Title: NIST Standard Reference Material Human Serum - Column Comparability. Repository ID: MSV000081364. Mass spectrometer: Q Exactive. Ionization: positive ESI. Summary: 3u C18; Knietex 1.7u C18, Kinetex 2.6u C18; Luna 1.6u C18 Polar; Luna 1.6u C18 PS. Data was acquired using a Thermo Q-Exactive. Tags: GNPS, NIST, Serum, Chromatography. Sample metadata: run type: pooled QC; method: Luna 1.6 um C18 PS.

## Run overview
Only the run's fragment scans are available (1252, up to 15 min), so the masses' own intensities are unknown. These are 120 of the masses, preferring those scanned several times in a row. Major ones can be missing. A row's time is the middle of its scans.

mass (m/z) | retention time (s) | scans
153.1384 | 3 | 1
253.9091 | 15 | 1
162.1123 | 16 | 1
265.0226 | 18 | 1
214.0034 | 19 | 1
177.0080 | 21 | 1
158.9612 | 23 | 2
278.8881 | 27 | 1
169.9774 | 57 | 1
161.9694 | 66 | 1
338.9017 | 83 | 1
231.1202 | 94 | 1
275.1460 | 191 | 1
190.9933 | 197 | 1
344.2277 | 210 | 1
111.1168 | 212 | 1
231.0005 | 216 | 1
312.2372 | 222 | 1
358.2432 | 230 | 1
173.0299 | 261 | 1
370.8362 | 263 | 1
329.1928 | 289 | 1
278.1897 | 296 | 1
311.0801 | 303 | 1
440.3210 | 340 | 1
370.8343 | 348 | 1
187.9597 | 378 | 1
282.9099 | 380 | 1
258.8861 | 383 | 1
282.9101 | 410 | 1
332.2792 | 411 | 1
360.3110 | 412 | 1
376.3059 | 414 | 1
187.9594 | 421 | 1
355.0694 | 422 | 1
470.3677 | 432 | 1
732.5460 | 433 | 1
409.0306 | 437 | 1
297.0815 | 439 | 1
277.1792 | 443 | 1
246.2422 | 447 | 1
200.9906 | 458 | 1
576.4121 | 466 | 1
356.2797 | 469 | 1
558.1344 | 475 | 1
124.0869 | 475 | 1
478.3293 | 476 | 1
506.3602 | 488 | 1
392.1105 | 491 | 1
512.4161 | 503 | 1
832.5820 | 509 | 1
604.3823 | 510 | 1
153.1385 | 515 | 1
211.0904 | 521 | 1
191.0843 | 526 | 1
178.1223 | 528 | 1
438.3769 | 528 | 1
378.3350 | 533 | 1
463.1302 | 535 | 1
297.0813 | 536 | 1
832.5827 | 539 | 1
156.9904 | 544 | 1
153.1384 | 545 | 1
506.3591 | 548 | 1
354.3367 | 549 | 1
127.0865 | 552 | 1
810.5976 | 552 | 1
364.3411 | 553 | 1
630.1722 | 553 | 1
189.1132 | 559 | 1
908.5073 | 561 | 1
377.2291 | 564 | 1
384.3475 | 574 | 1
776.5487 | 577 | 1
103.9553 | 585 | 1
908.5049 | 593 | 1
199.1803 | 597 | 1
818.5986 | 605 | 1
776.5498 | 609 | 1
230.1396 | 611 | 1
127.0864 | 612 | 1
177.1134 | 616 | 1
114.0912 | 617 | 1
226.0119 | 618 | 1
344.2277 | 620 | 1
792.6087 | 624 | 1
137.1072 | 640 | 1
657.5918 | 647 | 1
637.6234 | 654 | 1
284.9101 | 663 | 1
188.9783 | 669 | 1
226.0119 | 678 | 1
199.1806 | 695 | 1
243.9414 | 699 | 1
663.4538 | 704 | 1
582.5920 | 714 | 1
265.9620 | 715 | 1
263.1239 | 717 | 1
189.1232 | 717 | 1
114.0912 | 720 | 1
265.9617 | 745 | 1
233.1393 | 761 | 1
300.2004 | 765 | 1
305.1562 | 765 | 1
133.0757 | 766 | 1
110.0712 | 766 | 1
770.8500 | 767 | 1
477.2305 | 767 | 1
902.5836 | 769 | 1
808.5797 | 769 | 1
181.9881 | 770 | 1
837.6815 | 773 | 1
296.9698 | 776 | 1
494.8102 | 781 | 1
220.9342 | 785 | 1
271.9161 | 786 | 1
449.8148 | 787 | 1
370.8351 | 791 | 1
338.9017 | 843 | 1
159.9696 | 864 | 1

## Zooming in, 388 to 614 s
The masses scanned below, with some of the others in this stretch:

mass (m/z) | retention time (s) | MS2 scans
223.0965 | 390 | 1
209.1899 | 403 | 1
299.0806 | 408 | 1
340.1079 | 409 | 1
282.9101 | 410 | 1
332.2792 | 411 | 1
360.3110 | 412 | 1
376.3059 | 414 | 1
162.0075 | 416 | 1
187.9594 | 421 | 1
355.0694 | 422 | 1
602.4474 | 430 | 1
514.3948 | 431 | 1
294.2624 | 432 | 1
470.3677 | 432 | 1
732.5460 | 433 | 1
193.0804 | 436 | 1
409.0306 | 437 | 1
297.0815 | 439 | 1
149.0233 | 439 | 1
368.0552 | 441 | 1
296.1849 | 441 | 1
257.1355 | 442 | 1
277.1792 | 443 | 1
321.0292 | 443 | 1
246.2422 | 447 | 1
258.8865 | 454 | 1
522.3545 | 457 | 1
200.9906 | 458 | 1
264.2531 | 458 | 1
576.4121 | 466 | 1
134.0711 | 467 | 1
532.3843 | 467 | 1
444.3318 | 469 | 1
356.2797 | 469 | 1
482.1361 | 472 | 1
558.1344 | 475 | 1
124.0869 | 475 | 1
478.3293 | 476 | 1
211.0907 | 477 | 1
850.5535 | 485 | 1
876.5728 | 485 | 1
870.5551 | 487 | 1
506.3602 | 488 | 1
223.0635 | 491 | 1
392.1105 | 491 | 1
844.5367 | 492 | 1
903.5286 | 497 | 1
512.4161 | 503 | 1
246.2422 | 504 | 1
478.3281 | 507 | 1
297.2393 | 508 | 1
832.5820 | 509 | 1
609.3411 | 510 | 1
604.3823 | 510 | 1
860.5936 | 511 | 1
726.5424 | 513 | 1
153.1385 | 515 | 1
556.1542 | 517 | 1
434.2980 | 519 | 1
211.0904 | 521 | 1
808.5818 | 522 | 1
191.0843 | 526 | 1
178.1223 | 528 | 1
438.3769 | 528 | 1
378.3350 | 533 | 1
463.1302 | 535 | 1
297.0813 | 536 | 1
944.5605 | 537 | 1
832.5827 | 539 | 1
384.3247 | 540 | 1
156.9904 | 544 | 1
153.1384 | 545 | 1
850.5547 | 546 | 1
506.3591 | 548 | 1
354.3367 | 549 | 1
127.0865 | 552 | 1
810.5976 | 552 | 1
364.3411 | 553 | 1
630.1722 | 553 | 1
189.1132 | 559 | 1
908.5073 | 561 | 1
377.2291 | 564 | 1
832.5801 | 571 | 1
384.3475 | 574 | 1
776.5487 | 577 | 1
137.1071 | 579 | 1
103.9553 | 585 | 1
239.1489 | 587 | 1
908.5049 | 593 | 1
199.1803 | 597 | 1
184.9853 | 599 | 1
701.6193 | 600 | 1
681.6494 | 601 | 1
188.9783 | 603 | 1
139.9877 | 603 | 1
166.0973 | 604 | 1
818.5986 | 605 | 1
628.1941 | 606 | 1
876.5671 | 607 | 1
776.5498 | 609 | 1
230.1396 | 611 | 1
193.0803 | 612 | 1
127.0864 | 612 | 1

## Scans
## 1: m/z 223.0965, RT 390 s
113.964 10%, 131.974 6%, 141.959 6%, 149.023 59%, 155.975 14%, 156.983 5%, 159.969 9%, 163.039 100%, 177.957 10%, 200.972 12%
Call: Ion C12H15O4+, likely [M+H]+ of C12H14O4; structure open. Estimated probability 1.00. Likely class: Benzene and substituted derivatives.
Structure candidates for C12H14O4 [M+H]+, most likely first:
1-O-methyl 2-O-propyl benzene-1,2-dicarboxylate, CCCOC(=O)c1ccccc1C(=O)OC, p=0.21
1-O-methyl 2-O-propan-2-yl benzene-1,2-dicarboxylate, COC(=O)c1ccccc1C(=O)OC(C)C, p=0.10
not listed, p=0.69
Peak assignments:
m/z 149.023 C8H5O3+ (C4H10O lost)
m/z 163.039 C9H7O3+ (C3H8O lost)

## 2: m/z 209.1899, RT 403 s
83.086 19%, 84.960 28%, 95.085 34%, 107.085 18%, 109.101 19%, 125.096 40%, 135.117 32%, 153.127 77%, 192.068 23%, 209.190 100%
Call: Ion formula C14H25O+; adduct and structure open. Estimated probability 1.00.
Peak assignments:
m/z 83.086 C6H11+ (C8H14O lost)
m/z 95.085 C7H11+ (C7H14O lost)
m/z 107.085 C8H11+ (C6H14O lost)
m/z 109.101 C8H13+ (C6H12O lost)
m/z 125.096 C8H13O+ (C6H12 lost)
m/z 135.117 C10H15+ (C4H10O lost)
m/z 153.127 C10H17O+ (C4H8 lost)
m/z 209.190 C14H25O+ precursor

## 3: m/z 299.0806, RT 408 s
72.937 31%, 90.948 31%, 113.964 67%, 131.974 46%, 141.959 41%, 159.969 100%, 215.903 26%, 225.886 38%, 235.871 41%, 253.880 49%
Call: Probably not a sample metabolite as such: iron adduct ion, FeC12H21NO4+. Estimated probability 0.60.

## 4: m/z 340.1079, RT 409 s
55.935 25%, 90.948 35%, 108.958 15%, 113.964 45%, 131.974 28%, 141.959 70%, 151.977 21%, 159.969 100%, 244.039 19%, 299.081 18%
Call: Probably not a sample metabolite as such: iron adduct ion, FeC14H24N2O4+. Estimated probability 0.79.

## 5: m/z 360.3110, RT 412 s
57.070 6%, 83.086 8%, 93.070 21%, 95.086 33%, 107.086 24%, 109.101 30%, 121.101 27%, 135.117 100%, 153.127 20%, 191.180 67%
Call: Ion formula probably C20H42NO4+. Estimated probability 0.58.
Peak assignments:
m/z 57.070 C4H9+
m/z 83.086 C6H11+
m/z 93.070 C7H9+
m/z 95.086 C7H11+
m/z 107.086 C8H11+
m/z 109.101 C8H13+
m/z 121.101 C9H13+
m/z 135.117 C10H15+
m/z 153.127 C10H17O+
m/z 191.180 C14H23+

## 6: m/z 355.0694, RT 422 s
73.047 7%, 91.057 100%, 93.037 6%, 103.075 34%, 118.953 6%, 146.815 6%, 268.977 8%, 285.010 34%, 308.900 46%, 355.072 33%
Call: Likely siloxane background ion. A better scan would help confirm this. Estimated probability 0.93.

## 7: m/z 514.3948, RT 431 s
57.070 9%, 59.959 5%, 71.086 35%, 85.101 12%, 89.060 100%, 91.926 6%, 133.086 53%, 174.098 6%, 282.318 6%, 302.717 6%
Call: Ion C25H56NO9+, likely [M+NH4]+ of C25H52O9; structure open. Estimated probability 0.94. Likely class: Organooxygen compounds.
Structure candidates for C25H52O9 [M+NH4]+, most likely first:
CCCCCCCCCOCCOCCOCCOCCOCCOCCOCCOCCO, p=0.46
CC(C)CCCCCCOCCOCCOCCOCCOCCOCCOCCOCCO (in silico), p=0.03
not listed, p=0.51
Peak assignments:
m/z 57.070 C4H9+
m/z 71.086 C5H11+
m/z 85.101 C6H13+
m/z 89.060 C4H9O2+
m/z 133.086 C6H13O3+

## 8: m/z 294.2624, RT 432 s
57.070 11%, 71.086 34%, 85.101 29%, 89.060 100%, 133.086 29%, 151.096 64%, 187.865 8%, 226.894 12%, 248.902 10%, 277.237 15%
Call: [M+NH4]+ of C15H32O4; best candidate, uncertain: 2-[2-(2-nonoxyethoxy)ethoxy]ethanol, CCCCCCCCCOCCOCCOCCO. Estimated probability 0.51. Likely class: Organooxygen compounds.
Structure candidates for C15H32O4 [M+NH4]+, most likely first:
2-[2-(2-nonoxyethoxy)ethoxy]ethanol, CCCCCCCCCOCCOCCOCCO, p=0.51
2-[2-[2-(7-methyloctoxy)ethoxy]ethoxy]ethanol, CC(C)CCCCCCOCCOCCOCCO, p=0.03
not listed, p=0.46
Peak assignments:
m/z 57.070 C4H9+
m/z 71.086 C5H11+
m/z 85.101 C6H13+
m/z 151.096 C6H15O4+ (C9H21N lost)
m/z 277.237 C15H33O4+ (NH3 lost)

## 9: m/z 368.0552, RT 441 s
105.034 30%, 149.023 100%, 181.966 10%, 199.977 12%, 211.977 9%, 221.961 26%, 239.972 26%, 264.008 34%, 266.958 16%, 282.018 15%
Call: Tentative formulas, best first: C14H14N3O7S+ 0.32.

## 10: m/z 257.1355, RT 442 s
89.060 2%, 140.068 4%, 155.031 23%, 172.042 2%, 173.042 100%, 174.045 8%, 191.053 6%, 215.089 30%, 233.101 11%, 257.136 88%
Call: Mass differences fit C3H6 to 215.089. Tentative formulas, best first: C17H21S+ 0.13.

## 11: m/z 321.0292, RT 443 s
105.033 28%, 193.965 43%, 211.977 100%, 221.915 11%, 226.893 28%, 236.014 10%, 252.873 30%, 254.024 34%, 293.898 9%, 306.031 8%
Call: Likely inorganic or metal-containing ion. Estimated probability 0.65.

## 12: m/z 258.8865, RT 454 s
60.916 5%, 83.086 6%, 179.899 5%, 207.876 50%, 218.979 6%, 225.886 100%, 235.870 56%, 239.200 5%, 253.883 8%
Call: Probably not a sample metabolite as such: iron adduct ion, Fe2C4H5NO5+. Estimated probability 0.76.

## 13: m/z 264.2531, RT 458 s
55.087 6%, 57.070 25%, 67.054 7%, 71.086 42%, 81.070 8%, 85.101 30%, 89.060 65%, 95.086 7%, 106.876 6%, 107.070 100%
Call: Ion C14H34NO3+, likely [M+NH4]+ of C14H30O3; structure open. Estimated probability 0.96.
Structure candidates for C14H30O3 [M+NH4]+, most likely first:
2-(2-decoxyethoxy)ethanol, CCCCCCCCCCOCCOCCO, p=0.16
2-[2-(8-methylnonoxy)ethoxy]ethanol, CC(C)CCCCCCCOCCOCCO, p=0.08
2-[2-(7-methylnonoxy)ethoxy]ethanol, CCC(C)CCCCCCOCCOCCO, p=0.04
not listed, p=0.72
Peak assignments:
m/z 57.070 C4H9+
m/z 67.054 C5H7+
m/z 71.086 C5H11+
m/z 81.070 C6H9+
m/z 85.101 C6H13+
m/z 95.086 C7H11+
m/z 107.070 C4H11O3+ (C10H23N lost)

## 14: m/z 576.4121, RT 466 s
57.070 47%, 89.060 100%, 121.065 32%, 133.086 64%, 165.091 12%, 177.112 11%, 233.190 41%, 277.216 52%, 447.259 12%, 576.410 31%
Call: [M+NH4]+ of C30H54O9; best candidate, uncertain: Anapoe-X-114, CC(C)(C)CC(C)(C)c1ccc(OCCOCCOCCOCCOCCOCCOCCOCCO)cc1. Estimated probability 0.52.
Structure candidates for C30H54O9 [M+NH4]+, most likely first:
Anapoe-X-114, CC(C)(C)CC(C)(C)c1ccc(OCCOCCOCCOCCOCCOCCOCCOCCO)cc1, p=0.52
CCCCCCCCc1ccc(OCCOCCOCCOCCOCCOCCOCCOCCO)cc1, p=0.11
not listed, p=0.37
Peak assignments:
m/z 57.070 C4H9+
m/z 89.060 C4H9O2+
m/z 121.065 C8H9O+
m/z 133.086 C6H13O3+
m/z 165.091 C10H13O2+
m/z 177.112 C8H17O4+
m/z 233.190 C16H25O+
m/z 277.216 C18H29O2+
m/z 447.259 C22H39O9+ (C8H19N lost)
m/z 576.410 C30H58NO9+ precursor

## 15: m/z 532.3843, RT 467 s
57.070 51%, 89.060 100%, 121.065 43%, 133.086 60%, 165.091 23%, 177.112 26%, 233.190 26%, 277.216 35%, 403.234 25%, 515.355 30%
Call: Likely CC(C)(C)CC(C)(C)c1ccc(OCCOCCOCCOCCOCCOCCOCCO)cc1 (C28H50O8, [M+NH4]+). Estimated probability 0.77. Likely class: Benzene and substituted derivatives.
Structure candidates for C28H50O8 [M+NH4]+, most likely first:
CC(C)(C)CC(C)(C)c1ccc(OCCOCCOCCOCCOCCOCCOCCO)cc1, p=0.77
not listed, p=0.23
Peak assignments:
m/z 57.070 C4H9+ (*C(C)(C)C)
m/z 121.065 C8H9O+
m/z 165.091 C10H13O2+
m/z 233.190 C16H25O+ (*CCOc1ccc(C(C)(C)CC(C)(C)C)cc1)
m/z 277.216 C18H29O2+ (*CCOCCOc1ccc(C(C)(C)CC(C)(C)C)cc1)
m/z 403.234 C20H35O8+ (*c1ccc(OCCOCCOCCOCCOCCOCCOCCO)cc1)
m/z 515.355 C28H51O8+ (NH3 lost)

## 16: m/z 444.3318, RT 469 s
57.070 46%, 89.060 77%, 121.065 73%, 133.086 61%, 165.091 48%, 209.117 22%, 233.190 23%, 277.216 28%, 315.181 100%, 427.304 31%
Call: Likely CC(C)(C)CC(C)(C)c1ccc(OCCOCCOCCOCCOCCO)cc1 (C24H42O6, [M+NH4]+). Estimated probability 0.77. Likely class: Benzene and substituted derivatives.
Structure candidates for C24H42O6 [M+NH4]+, most likely first:
CC(C)(C)CC(C)(C)c1ccc(OCCOCCOCCOCCOCCO)cc1, p=0.77
not listed, p=0.23
Peak assignments:
m/z 57.070 C4H9+ (*C(C)(C)C)
m/z 121.065 C8H9O+
m/z 165.091 C10H13O2+
m/z 209.117 C12H17O3+
m/z 233.190 C16H25O+ (*CCOc1ccc(C(C)(C)CC(C)(C)C)cc1)
m/z 315.181 C16H27O6+ (*c1ccc(OCCOCCOCCOCCOCCO)cc1)
m/z 427.304 C24H43O6+ (NH3 lost)

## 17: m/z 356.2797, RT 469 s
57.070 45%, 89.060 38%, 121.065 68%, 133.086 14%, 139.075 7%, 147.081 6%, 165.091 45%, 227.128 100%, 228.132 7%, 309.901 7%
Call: Tentatively CC(C)(C)CC(C)(C)c1ccc(OCCOCCOCCO)cc1 or a related isomer (C20H34O4, [M+NH4]+). Estimated probability 0.53. Likely class: Benzene and substituted derivatives.
Structure candidates for C20H34O4 [M+NH4]+, most likely first:
CC(C)(C)CC(C)(C)c1ccc(OCCOCCOCCO)cc1, p=0.42
not listed, p=0.58
Peak assignments:
m/z 57.070 C4H9+
m/z 121.065 C8H9O+
m/z 139.075 C8H11O2+
m/z 147.081 C10H11O+
m/z 165.091 C10H13O2+
m/z 227.128 C12H19O4+ (C8H19N lost)

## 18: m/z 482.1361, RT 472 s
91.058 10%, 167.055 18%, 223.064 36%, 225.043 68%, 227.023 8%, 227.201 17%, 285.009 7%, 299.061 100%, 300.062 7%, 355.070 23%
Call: Likely siloxane background ion. Estimated probability 0.95.

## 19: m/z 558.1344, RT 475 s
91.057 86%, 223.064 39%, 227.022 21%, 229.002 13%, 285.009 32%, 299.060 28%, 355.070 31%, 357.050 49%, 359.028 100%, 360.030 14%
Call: Likely siloxane background ion. Estimated probability 0.95.

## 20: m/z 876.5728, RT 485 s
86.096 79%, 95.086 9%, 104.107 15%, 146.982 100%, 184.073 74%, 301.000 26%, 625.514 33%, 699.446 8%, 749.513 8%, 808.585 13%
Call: Not annotated.

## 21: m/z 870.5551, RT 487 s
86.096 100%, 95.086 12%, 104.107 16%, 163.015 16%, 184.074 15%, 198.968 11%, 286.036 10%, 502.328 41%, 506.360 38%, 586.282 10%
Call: No confident match or formula.

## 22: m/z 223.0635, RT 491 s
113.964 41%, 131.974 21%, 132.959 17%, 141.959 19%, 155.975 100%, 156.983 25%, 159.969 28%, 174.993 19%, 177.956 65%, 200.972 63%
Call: Likely inorganic or metal-containing ion. Estimated probability 0.80.

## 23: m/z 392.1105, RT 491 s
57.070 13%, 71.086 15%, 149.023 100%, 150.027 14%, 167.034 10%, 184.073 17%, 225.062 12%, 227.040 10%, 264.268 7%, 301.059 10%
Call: Unassigned.

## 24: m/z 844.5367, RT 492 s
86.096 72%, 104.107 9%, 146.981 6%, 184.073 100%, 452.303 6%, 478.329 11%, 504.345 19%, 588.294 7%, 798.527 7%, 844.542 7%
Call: Unassigned.

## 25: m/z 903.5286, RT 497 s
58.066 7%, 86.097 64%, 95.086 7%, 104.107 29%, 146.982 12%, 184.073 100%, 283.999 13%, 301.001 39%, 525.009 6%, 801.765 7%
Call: Unknown.

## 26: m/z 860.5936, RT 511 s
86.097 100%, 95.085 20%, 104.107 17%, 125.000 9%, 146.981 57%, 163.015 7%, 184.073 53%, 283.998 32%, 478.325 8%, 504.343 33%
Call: Not annotated.

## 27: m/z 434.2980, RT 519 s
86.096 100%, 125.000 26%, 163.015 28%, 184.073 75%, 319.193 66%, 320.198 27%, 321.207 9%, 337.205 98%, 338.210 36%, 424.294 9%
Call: Unassigned.

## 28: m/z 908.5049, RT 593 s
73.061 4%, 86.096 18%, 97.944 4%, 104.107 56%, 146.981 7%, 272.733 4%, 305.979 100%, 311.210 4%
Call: Unassigned.

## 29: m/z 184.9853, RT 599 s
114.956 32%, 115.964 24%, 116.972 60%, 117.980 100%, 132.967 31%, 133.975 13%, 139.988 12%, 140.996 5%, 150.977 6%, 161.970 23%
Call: Likely inorganic or metal-containing ion. Estimated probability 0.80.

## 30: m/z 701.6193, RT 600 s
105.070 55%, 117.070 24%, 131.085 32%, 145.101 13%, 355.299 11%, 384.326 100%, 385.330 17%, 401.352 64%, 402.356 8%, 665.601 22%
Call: Ion formula probably C44H81N2O4+. Estimated probability 0.64.
Structure candidates for C44H80N2O4 [M+H]+, most likely first:
CCCCCCC(O)CCCCCCCCCCC(=O)NCc1cccc(CNC(=O)CCCCCCCCCCC(O)CCCCCC)c1, p=0.32
CCCCCCC(O)CCCCCCCCCCC(=O)NCc1ccc(CNC(=O)CCCCCCCCCCC(O)CCCCCC)cc1, p=0.08
CCC(O)CCCCCCCCCCCCCCC(=O)NCc1cccc(CNC(=O)CCCCCCCCCCCCCCC(O)CC)c1, p=0.03
CCCC(O)CCCCCCCCCCCCCC(=O)NCc1cccc(CNC(=O)CCCCCCCCCCCCCC(O)CCC)c1, p=0.03
not listed, p=0.54
Peak assignments:
m/z 105.070 C8H9+
m/z 117.070 C9H9+
m/z 131.085 C10H11+
m/z 145.101 C11H13+
m/z 355.299 C25H39O+
m/z 384.326 C26H42NO+
m/z 401.352 C26H45N2O+
m/z 665.601 C44H77N2O2+ (2 H2O lost)

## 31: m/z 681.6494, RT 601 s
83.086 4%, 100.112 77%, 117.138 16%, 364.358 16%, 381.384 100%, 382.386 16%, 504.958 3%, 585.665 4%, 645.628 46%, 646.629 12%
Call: Tentatively CCCCCCC(O)CCCCCCCCCCC(=O)NCCCCCCNC(=O)CCCCCCCCCCC(O)CCCCCC or a related isomer (C42H84N2O4, [M+H]+). Estimated probability 0.58. Likely class: Fatty Acyls.
Peak assignments:
m/z 100.112 C6H14N+
m/z 117.138 C6H17N2+
m/z 364.358 C24H46NO+
m/z 381.384 C24H49N2O+
m/z 645.628 C42H81N2O2+ (2 H2O lost)

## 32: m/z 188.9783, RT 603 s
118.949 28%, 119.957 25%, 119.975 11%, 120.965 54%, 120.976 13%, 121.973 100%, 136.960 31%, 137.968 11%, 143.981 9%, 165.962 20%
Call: Likely inorganic or metal-containing ion. Estimated probability 0.80.

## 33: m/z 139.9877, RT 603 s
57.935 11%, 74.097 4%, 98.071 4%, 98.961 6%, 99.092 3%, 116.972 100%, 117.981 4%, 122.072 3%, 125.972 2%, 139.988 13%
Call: Probably not a sample metabolite as such: nickel adduct ion, NiC4H6N2+. Estimated probability 0.60.

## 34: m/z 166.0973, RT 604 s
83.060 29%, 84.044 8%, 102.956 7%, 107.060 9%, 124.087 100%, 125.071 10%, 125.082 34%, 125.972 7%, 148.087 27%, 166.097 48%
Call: Ion C8H12N3O+, likely [M+H]+ of C8H11N3O; structure open. Estimated probability 0.87.
Structure candidates for C8H11N3O [M+H]+, most likely first:
N-(2,5-dimethylpyrimidin-4-yl)acetamide, CC(=O)Nc1nc(C)ncc1C (in silico), p=0.09
CC(=O)Nc1cnc(C)nc1C (in silico), p=0.04
CC(=O)Nc1nc(C)cnc1C (in silico), p=0.04
not listed, p=0.83
Peak assignments:
m/z 83.060 C4H7N2+ (C4H5NO lost)
m/z 84.044 C4H6NO+ (C4H6N2 lost)
m/z 107.060 C6H7N2+ (C2H5NO lost)
m/z 124.087 C6H10N3+ (C2H2O lost)
m/z 125.071 C6H9N2O+ (C2H3N lost)
m/z 148.087 C8H10N3+ (H2O lost)
m/z 166.097 C8H12N3O+ precursor

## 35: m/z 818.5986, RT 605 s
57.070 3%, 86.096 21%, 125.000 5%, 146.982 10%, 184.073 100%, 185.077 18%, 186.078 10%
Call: Ion C48H85NO7P+, likely [M+H]+ of C48H84NO7P; structure open. Estimated probability 0.88. Likely class: Glycerophospholipids.
Peak assignments:
m/z 86.096 C5H12N+
m/z 125.000 C2H6O4P+
m/z 184.073 C5H15NO4P+

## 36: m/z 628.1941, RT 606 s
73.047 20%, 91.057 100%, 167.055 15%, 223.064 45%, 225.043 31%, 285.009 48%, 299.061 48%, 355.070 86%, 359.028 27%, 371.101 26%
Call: Likely siloxane background ion. Estimated probability 0.95.

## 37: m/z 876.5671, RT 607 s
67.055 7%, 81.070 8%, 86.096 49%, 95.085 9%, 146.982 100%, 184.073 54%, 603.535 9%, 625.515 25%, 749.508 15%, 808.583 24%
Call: Not annotated.

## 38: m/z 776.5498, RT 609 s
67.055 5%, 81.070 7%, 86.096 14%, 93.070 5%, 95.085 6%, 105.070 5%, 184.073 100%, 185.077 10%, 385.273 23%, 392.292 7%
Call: No annotation.

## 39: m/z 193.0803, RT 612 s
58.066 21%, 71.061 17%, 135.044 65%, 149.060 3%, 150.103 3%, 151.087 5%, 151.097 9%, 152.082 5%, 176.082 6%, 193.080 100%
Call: No confident match or formula.

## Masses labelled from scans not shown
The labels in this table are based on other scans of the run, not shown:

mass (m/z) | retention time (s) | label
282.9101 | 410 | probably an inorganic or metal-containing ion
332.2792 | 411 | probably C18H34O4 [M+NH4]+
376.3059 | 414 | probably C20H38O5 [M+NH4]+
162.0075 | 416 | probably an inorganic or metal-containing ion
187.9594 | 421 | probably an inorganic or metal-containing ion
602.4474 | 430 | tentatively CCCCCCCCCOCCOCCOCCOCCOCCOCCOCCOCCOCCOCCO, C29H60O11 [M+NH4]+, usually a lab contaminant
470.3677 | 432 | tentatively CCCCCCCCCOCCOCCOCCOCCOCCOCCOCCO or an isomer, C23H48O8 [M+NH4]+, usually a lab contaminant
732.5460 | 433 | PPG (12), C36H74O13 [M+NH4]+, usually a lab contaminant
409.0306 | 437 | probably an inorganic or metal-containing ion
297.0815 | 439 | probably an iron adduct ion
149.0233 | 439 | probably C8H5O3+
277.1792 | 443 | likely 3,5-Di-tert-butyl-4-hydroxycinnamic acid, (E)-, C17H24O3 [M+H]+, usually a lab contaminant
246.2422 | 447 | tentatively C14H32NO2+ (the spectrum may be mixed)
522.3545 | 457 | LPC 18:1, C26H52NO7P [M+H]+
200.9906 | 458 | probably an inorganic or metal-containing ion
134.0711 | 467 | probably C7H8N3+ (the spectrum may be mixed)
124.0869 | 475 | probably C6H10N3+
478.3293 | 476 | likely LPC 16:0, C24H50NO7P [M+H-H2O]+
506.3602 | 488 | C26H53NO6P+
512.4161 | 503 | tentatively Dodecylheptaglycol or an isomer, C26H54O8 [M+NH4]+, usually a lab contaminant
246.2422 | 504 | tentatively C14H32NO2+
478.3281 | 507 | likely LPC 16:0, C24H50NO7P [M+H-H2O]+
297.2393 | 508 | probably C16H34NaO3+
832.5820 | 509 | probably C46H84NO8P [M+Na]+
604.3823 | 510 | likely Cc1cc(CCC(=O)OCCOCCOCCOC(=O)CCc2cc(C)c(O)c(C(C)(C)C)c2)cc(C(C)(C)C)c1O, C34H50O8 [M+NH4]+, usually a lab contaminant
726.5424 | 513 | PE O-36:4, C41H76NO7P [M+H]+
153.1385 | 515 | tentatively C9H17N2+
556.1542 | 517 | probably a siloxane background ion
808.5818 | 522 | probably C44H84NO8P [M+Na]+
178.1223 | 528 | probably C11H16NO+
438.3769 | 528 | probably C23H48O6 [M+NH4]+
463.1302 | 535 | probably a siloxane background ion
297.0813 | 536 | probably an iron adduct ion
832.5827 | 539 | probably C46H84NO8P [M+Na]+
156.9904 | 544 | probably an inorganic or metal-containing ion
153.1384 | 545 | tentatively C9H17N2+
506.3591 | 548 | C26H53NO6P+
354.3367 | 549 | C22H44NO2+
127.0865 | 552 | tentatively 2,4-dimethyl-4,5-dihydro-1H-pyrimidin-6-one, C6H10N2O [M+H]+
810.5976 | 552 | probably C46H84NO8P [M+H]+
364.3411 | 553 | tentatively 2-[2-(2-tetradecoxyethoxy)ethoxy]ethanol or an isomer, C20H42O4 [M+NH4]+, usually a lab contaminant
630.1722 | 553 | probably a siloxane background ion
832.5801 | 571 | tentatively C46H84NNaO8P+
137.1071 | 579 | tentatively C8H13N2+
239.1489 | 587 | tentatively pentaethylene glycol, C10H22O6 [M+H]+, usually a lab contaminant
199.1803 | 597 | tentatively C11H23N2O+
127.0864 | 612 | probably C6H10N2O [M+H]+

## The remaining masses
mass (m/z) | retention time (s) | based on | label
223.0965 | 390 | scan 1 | probably C12H14O4 [M+H]+
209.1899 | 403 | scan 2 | C14H25O+
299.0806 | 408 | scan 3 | probably an iron adduct ion
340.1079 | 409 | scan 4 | probably an iron adduct ion
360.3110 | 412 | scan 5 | tentatively C20H42NO4+
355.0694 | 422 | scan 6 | probably a siloxane background ion
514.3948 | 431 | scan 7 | probably C25H52O9 [M+NH4]+
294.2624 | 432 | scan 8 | tentatively 2-[2-(2-nonoxyethoxy)ethoxy]ethanol, C15H32O4 [M+NH4]+, usually a lab contaminant
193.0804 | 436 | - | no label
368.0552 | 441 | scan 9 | no label
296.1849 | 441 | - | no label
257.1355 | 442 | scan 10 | no label
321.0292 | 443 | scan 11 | probably an inorganic or metal-containing ion
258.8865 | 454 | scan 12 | probably an iron adduct ion
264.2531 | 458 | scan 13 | probably C14H30O3 [M+NH4]+
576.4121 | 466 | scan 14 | tentatively Anapoe-X-114, C30H54O9 [M+NH4]+, usually a lab contaminant
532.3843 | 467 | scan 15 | likely CC(C)(C)CC(C)(C)c1ccc(OCCOCCOCCOCCOCCOCCOCCO)cc1, C28H50O8 [M+NH4]+, usually a lab contaminant
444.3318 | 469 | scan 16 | likely CC(C)(C)CC(C)(C)c1ccc(OCCOCCOCCOCCOCCO)cc1, C24H42O6 [M+NH4]+, usually a lab contaminant
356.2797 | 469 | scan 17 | tentatively CC(C)(C)CC(C)(C)c1ccc(OCCOCCOCCO)cc1 or an isomer, C20H34O4 [M+NH4]+, usually a lab contaminant
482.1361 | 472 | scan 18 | probably a siloxane background ion
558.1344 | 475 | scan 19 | probably a siloxane background ion
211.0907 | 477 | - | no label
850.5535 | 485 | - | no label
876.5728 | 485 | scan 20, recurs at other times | no label (perhaps background, or a peak's tail)
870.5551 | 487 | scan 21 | no label
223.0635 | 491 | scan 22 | probably an inorganic or metal-containing ion
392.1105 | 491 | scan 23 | no label
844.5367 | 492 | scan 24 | no label
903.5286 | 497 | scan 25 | no label
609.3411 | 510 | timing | probably [M+Na]+ of the molecule that gives 604.3823 (C34H50O8), usually a lab contaminant
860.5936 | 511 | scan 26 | no label
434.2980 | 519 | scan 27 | no label
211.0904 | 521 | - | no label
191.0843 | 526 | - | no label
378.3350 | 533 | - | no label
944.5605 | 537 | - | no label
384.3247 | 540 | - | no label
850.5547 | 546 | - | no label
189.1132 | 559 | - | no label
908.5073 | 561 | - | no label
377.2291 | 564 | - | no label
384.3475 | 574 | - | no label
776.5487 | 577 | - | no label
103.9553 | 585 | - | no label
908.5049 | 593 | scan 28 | no label
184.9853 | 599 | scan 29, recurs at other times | probably an inorganic or metal-containing ion (perhaps background, or a peak's tail)
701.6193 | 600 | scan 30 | tentatively C44H81N2O4+
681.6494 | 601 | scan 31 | tentatively CCCCCCC(O)CCCCCCCCCCC(=O)NCCCCCCNC(=O)CCCCCCCCCCC(O)CCCCCC or an isomer, C42H84N2O4 [M+H]+, usually a lab contaminant
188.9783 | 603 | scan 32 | probably an inorganic or metal-containing ion
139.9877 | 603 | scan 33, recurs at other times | probably a nickel adduct ion (perhaps background, or a peak's tail)
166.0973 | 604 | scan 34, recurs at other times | probably C8H11N3O [M+H]+ (perhaps background, or a peak's tail)
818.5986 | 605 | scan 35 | probably C48H84NO7P [M+H]+
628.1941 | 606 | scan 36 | probably a siloxane background ion
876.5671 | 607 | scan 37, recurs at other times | no label (perhaps background, or a peak's tail)
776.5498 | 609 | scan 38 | no label
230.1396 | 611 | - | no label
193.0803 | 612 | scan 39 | no label

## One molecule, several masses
- At 510 s, 2 masses probably come from one molecule, likely Cc1cc(CCC(=O)OCCOCCOCCOC(=O)CCc2cc(C)c(O)c(C(C)(C)C)c2)cc(C(C)(C)C)c1O (C34H50O8), usually a lab contaminant: 604.3823 [M+NH4]+ and 609.3411 [M+Na]+.